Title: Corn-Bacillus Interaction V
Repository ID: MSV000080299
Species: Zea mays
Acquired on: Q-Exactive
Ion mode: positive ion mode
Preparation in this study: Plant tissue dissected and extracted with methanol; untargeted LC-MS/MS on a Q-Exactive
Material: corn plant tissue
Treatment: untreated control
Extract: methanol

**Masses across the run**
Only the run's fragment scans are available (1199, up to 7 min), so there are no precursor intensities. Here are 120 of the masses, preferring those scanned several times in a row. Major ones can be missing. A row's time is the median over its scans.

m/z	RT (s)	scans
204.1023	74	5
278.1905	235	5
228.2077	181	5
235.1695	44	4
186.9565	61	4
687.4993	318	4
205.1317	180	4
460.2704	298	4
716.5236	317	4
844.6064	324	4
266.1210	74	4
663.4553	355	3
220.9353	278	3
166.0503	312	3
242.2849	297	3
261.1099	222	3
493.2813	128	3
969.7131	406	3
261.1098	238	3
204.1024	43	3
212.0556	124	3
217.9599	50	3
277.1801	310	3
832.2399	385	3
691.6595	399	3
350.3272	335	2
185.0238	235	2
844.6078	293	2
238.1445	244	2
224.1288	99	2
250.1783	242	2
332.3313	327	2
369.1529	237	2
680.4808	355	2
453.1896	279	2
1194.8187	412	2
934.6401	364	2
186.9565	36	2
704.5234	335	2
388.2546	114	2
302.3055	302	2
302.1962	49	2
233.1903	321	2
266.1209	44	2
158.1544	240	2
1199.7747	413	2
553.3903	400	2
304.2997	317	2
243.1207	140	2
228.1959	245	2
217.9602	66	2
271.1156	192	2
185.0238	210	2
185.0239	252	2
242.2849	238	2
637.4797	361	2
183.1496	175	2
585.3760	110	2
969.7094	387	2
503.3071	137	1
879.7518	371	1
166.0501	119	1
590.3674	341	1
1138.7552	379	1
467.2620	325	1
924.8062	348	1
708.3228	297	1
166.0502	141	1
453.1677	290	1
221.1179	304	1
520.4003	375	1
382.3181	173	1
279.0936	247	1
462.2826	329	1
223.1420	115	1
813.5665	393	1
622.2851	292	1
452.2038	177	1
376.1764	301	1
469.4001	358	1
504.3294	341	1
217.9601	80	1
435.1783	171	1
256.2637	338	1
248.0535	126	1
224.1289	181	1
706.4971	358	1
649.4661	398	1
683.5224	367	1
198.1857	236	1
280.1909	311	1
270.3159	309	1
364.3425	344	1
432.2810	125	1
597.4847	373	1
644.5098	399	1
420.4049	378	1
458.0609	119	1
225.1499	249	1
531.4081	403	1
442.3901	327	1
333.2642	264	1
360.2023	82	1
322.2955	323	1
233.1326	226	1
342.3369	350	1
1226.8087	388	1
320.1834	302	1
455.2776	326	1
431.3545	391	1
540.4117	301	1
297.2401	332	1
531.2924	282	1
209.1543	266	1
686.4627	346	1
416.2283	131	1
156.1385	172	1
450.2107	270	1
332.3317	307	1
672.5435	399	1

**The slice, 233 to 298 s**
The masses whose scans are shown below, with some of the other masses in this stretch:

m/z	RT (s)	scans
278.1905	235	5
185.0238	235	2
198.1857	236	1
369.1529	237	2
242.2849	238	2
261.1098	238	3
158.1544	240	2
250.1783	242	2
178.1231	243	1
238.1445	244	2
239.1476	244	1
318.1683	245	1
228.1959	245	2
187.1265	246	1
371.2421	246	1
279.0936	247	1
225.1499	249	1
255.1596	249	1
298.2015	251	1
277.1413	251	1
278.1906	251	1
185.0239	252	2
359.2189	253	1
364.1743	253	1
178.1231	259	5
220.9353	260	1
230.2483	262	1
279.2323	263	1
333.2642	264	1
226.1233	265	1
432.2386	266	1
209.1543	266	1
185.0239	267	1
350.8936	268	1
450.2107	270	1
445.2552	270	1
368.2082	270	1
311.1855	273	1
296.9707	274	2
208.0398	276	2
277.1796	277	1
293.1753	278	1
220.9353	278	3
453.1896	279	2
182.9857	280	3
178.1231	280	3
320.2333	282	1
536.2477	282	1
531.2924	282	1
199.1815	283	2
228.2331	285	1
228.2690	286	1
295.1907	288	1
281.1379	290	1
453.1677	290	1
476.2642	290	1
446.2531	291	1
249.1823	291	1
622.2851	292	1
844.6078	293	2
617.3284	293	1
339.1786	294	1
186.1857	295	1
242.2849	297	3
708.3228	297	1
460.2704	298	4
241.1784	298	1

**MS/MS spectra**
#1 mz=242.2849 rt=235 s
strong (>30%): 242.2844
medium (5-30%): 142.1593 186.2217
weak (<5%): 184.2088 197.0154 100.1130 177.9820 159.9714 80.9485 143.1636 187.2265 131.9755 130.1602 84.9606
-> [M]+ of C16H36N: Tetrabutylammonium, CCCC[N+](CCCC)(CCCC)CCCC. Confidence 0.95. Class: Organonitrogen compounds.
Chance of each structure for C16H36N [M]+:
  0.95 Tetrabutylammonium, CCCC[N+](CCCC)(CCCC)CCCC
  0.05 none of these
Peak formulas, by exact mass:
  100.1130: C6H14N+ loss of C10H22
  142.1593: C9H20N+ loss of C7H16
  186.2217: C12H28N+ loss of C4H8
  242.2844: precursor

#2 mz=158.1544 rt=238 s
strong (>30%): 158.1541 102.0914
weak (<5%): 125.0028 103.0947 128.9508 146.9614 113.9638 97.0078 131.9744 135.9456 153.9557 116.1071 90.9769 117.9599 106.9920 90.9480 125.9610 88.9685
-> Likely formula C9H19NO ([M+H]+, ion C9H20NO+). Confidence 0.97.
Peak formulas, by exact mass:
  102.0914: C5H12NO+ loss of C4H8
  158.1541: precursor

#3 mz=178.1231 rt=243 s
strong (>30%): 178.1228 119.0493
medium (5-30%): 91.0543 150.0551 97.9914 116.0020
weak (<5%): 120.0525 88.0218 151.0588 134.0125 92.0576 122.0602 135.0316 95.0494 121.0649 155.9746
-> Ion formula C11H16NO+; adduct and structure open. Confidence 0.96.
Peak formulas, by exact mass:
  91.0543: C7H7+ loss of C4H9NO
  119.0493: C8H7O+ loss of C3H9N
  178.1228: precursor

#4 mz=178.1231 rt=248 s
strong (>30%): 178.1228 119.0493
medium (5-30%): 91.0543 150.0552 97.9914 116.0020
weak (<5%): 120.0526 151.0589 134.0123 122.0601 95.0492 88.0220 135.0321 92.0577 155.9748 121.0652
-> Ion formula C11H16NO+; adduct and structure open. Confidence 0.96.
Peak formulas, by exact mass:
  91.0543: C7H7+ loss of C4H9NO
  119.0493: C8H7O+ loss of C3H9N
  178.1228: precursor

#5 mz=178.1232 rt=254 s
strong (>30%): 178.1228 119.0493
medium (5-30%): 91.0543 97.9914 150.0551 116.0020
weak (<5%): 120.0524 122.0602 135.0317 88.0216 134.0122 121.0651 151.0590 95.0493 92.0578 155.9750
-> Ion formula C11H16NO+; adduct and structure open. Confidence 0.96.
Peak formulas, by exact mass:
  91.0543: C7H7+ loss of C4H9NO
  119.0493: C8H7O+ loss of C3H9N
  122.0602: C7H8NO+ loss of C4H8
  178.1228: precursor

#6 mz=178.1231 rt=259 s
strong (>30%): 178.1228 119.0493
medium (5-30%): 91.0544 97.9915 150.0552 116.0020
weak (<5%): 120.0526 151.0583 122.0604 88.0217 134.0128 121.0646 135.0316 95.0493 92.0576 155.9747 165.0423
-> Ion formula C11H16NO+; adduct and structure open. Confidence 0.96.
Peak formulas, by exact mass:
  91.0544: C7H7+ loss of C4H9NO
  119.0493: C8H7O+ loss of C3H9N
  178.1228: precursor

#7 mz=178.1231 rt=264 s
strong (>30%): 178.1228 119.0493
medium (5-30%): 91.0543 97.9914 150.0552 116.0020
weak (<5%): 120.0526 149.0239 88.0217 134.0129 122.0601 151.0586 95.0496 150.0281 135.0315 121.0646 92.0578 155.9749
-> Ion formula C11H16NO+; adduct and structure open. Confidence 0.96.
Peak formulas, by exact mass:
  91.0543: C7H7+ loss of C4H9NO
  119.0493: C8H7O+ loss of C3H9N
  178.1228: precursor

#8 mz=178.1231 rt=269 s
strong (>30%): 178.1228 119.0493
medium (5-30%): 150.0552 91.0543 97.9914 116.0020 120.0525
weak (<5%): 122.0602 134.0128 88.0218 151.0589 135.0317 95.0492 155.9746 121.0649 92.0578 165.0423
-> Ion formula C11H16NO+; adduct and structure open. Confidence 0.96.
Peak formulas, by exact mass:
  91.0543: C7H7+ loss of C4H9NO
  119.0493: C8H7O+ loss of C3H9N
  178.1228: precursor

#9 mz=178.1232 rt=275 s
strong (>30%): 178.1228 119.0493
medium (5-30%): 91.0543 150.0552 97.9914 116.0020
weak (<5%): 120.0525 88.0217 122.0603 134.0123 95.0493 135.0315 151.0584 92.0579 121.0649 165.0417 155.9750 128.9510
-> Ion formula C11H16NO+; adduct and structure open. Confidence 0.96.
Peak formulas, by exact mass:
  91.0543: C7H7+ loss of C4H9NO
  119.0493: C8H7O+ loss of C3H9N
  178.1228: precursor

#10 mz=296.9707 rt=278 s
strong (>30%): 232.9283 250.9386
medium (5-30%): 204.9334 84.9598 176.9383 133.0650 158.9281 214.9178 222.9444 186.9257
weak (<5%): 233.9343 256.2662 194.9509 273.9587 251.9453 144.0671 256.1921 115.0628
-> Reads as inorganic or metal-containing ion. Confidence 0.80.

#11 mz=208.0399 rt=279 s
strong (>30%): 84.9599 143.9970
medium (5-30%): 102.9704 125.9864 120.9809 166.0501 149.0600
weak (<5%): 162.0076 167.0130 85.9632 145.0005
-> Reads as calcium adduct ion (CaC7H10N3O2+). Confidence 0.80.

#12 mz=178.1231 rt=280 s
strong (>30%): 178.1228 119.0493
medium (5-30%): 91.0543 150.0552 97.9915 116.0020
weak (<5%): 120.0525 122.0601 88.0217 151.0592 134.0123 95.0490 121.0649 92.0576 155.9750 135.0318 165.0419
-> Ion formula C11H16NO+; adduct and structure open. Confidence 0.96.
Peak formulas, by exact mass:
  91.0543: C7H7+ loss of C4H9NO
  119.0493: C8H7O+ loss of C3H9N
  178.1228: precursor

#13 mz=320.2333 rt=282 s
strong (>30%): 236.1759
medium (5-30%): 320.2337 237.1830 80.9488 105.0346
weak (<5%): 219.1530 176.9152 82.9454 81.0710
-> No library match. Tentative formulas, best first: C18H30N3O2+ 0.21.

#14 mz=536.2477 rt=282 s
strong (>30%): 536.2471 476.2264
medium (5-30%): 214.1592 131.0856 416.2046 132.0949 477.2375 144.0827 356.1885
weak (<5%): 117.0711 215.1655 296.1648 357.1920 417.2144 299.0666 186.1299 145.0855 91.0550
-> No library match. No formula scored well. Neutral losses: C2H4O2 to 476.2264.

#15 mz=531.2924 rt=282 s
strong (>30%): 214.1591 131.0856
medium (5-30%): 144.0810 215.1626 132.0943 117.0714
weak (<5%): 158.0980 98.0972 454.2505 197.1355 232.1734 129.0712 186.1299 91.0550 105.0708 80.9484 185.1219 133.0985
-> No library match. No formula scored well.

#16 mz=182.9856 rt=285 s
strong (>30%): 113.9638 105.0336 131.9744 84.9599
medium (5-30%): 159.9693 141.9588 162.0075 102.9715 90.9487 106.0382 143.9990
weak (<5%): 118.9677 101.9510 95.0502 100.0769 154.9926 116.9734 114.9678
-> Reads as inorganic or metal-containing ion. Confidence 0.80.

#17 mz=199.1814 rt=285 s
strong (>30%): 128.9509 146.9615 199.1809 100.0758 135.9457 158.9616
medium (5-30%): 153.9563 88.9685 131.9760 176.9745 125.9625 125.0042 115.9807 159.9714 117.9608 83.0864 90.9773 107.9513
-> Ion formula probably C11H23N2O+. This spectrum alone may not be enough to confirm it. Much of the strong signal is not assigned to this ion.

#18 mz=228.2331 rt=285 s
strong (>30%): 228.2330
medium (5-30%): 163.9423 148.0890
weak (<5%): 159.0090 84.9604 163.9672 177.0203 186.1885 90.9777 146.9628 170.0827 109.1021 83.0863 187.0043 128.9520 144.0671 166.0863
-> Ion formula probably C14H30NO+. A better scan would help confirm this.

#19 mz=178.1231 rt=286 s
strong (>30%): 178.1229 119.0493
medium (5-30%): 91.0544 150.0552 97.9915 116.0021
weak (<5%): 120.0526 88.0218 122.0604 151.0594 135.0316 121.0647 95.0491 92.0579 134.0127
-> Ion formula C11H16NO+; adduct and structure open. Confidence 0.96.
Peak formulas, by exact mass:
  91.0544: C7H7+ loss of C4H9NO
  119.0493: C8H7O+ loss of C3H9N
  178.1229: precursor

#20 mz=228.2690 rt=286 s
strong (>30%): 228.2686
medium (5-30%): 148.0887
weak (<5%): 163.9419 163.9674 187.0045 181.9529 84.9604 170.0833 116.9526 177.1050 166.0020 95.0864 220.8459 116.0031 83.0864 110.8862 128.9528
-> Ion formula probably C15H34N+. A better scan would help confirm this.

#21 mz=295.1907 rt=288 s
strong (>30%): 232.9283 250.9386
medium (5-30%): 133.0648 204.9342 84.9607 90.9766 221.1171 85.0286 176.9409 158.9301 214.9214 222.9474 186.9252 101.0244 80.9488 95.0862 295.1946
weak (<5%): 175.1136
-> Ion formula probably C17H27O4+. This spectrum alone may not be enough to confirm it. Much of the strong signal is not assigned to this ion.

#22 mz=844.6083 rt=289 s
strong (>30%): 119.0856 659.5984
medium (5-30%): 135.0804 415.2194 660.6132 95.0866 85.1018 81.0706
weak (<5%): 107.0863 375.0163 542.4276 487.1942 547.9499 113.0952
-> [M+H]+ of PS 40:2, C46H86NO10P (rule-based lipid annotation).
Peak formulas, by exact mass:
  81.0706: C6H9+
  85.1018: C6H13+
  107.0863: C8H11+
  119.0856: C9H11+
  135.0804: C9H11O+
  659.5984: C43H79O4+ loss of C3H8NO6P
  660.6132: C39H82NO6+ loss of C7H5O4P

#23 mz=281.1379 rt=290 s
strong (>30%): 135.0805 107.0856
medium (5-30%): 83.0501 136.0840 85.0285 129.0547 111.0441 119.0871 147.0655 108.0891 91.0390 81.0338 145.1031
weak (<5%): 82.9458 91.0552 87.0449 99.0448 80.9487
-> Ion formula C15H21O5+; adduct and structure open. Confidence 0.99.
Chance of each structure for C15H22O6 [M+H-H2O]+:
  0.09 Cc1ccc(C2OC(CO)C(O)C(C(O)CO)O2)cc1C
  0.05 Cc1ccc(C2OCC(O)C(C(O)C(O)CO)O2)c(C)c1
  0.86 none of these
Peak formulas, by exact mass:
  81.0338: C5H5O+
  83.0501: C5H7O+ loss of C10H14O4
  85.0285: C4H5O2+ loss of C11H16O3
  91.0390: C3H7O3+ loss of C12H14O2
  107.0856: C8H11+ loss of C7H10O5
  111.0441: C6H7O2+ loss of C9H14O3
  129.0547: C6H9O3+ loss of C9H12O2
  135.0805: C9H11O+ loss of C6H10O4
  147.0655: C6H11O4+ loss of C9H10O

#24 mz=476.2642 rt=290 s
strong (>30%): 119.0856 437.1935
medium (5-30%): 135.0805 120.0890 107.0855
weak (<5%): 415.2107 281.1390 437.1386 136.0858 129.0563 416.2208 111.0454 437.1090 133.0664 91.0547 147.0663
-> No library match. No formula scored well.

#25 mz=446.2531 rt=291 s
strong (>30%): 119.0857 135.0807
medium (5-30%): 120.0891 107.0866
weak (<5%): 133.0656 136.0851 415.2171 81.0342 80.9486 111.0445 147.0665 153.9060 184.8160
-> Likely formula C25H32O6 ([M+NH4]+, ion C25H36NO6+). Confidence 0.89.
Chance of each structure for C25H32O6 [M+NH4]+:
  0.13 Cc1ccc(C2OC(C(O)CO)C3OC(c4ccc(C)c(C)c4)OC(C)C3O2)cc1C
  0.09 Cc1ccc(C2OC3COC(c4ccc(C(C)C)cc4)OC3C(C(O)CO)O2)cc1C
  0.05 Cc1ccc(C2OCC3OC(c4ccc(C(C)C)cc4)OC(C(O)CO)C3O2)cc1C
  0.73 none of these
Peak formulas, by exact mass:
  107.0866: C8H11+
  119.0857: C9H11+
  135.0807: C9H11O+

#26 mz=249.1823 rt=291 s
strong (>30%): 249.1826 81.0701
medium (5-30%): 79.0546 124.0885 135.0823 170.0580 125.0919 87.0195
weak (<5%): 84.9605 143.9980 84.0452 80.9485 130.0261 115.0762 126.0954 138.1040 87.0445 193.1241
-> Likely formula C14H26O2 ([M+Na]+, ion C14H26NaO2+). Another ion of the same compound would help confirm this. Confidence 0.89.
Peak formulas, by exact mass:
  79.0546: C6H7+
  81.0701: C6H9+ loss of C8H17NaO2
  87.0445: C4H7O2+ loss of C10H19Na
  115.0762: C6H11O2+ loss of C8H15Na
  249.1826: precursor

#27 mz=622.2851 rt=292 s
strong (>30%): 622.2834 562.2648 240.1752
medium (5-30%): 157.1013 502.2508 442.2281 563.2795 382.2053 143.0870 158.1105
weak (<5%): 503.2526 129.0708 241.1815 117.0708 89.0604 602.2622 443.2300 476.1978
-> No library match. No formula scored well. Neutral losses: C2H4O2 to 562.2648.

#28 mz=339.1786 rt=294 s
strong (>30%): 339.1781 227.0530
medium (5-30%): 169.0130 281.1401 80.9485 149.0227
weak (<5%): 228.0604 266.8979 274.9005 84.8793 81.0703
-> Likely formula C16H28O6 ([M+Na]+, ion C16H28NaO6+). Confidence 0.91.
Peak formulas, by exact mass:
  81.0703: C6H9+
  149.0227: C8H5O3+
  227.0530: C8H12NaO6+ loss of C8H16
  339.1781: precursor

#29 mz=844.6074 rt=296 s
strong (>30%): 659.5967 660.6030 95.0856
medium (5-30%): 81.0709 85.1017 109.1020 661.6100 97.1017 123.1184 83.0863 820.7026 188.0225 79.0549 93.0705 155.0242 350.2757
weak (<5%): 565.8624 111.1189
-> Fragments are those of a phosphatidylserine. Mass fits PS 40:2, C46H86NO10P, as [M+H]+.
Peak formulas, by exact mass:
  79.0549: C6H7+
  81.0709: C6H9+
  83.0863: C6H11+
  85.1017: C6H13+
  93.0705: C7H9+
  95.0856: C7H11+
  97.1017: C7H13+
  109.1020: C8H13+
  659.5967: C43H79O4+ loss of C3H8NO6P
  660.6030: C39H83NO4P+ loss of C7H4O6
  661.6100: C43H81O4+ loss of C3H6NO6P

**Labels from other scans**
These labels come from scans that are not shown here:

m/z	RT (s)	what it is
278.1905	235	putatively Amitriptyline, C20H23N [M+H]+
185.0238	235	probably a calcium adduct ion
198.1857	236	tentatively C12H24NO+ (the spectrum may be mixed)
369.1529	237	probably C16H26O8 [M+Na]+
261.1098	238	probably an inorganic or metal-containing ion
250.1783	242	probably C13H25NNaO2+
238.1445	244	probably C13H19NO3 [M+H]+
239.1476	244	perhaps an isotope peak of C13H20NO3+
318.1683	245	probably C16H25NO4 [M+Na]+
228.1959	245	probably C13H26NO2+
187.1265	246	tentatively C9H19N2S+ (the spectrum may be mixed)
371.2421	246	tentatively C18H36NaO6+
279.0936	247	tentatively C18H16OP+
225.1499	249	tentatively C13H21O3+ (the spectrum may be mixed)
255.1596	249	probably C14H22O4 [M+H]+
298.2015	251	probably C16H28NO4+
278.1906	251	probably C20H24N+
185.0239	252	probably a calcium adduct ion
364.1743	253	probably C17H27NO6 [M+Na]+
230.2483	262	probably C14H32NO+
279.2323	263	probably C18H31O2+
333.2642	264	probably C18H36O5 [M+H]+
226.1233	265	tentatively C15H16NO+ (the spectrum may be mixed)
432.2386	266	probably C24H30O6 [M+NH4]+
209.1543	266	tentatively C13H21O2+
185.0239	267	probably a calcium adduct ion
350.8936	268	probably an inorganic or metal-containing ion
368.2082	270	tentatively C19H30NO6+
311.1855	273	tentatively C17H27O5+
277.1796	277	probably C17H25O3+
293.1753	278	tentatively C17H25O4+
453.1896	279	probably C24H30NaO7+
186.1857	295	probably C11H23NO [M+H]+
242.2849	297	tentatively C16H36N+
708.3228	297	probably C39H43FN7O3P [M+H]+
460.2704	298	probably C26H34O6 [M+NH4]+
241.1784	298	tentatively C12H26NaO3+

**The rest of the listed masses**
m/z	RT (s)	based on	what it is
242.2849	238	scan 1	Tetrabutylammonium, C16H36N [M]+, usually a lab contaminant
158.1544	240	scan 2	probably C9H19NO [M+H]+
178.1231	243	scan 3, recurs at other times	C11H16NO+ (perhaps background, or a peak's tail)
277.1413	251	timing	probably [M+Na]+ of the molecule that gives 255.1596 (C14H22O4)
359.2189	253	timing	probably [M+NH4]+ of the molecule that gives 364.1743 (C17H27NO6)
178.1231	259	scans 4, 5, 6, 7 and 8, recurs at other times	C11H16NO+ (perhaps background, or a peak's tail)
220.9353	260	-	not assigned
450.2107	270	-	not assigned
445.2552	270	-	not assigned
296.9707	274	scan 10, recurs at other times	probably an inorganic or metal-containing ion (perhaps background, or a peak's tail)
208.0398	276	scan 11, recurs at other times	probably a calcium adduct ion (perhaps background, or a peak's tail)
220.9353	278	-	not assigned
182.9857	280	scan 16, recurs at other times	probably an inorganic or metal-containing ion (perhaps background, or a peak's tail)
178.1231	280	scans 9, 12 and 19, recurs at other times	C11H16NO+ (perhaps background, or a peak's tail)
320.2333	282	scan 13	not assigned
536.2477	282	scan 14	not assigned
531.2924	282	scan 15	not assigned
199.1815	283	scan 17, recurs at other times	tentatively C11H23N2O+ (the spectrum may be mixed) (perhaps background, or a peak's tail)
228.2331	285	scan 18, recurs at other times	tentatively C14H30NO+ (perhaps background, or a peak's tail)
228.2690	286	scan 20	tentatively C15H34N+
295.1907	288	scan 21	tentatively C17H27O4+ (the spectrum may be mixed)
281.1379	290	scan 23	C15H21O5+
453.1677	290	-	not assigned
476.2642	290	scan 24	not assigned
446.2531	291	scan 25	probably C25H32O6 [M+NH4]+
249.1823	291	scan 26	probably C14H26O2 [M+Na]+
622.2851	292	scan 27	not assigned
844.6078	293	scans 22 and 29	PS 40:2, C46H86NO10P [M+H]+
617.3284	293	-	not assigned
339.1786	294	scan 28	probably C16H28O6 [M+Na]+

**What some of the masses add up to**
- At 249 s, 2 masses probably come from one molecule, C14H22O4: 255.1596 [M+H]+ and 277.1413 [M+Na]+.
- At 253 s, 2 masses probably come from one molecule, C17H27NO6: 364.1743 [M+Na]+ and 359.2189 [M+NH4]+.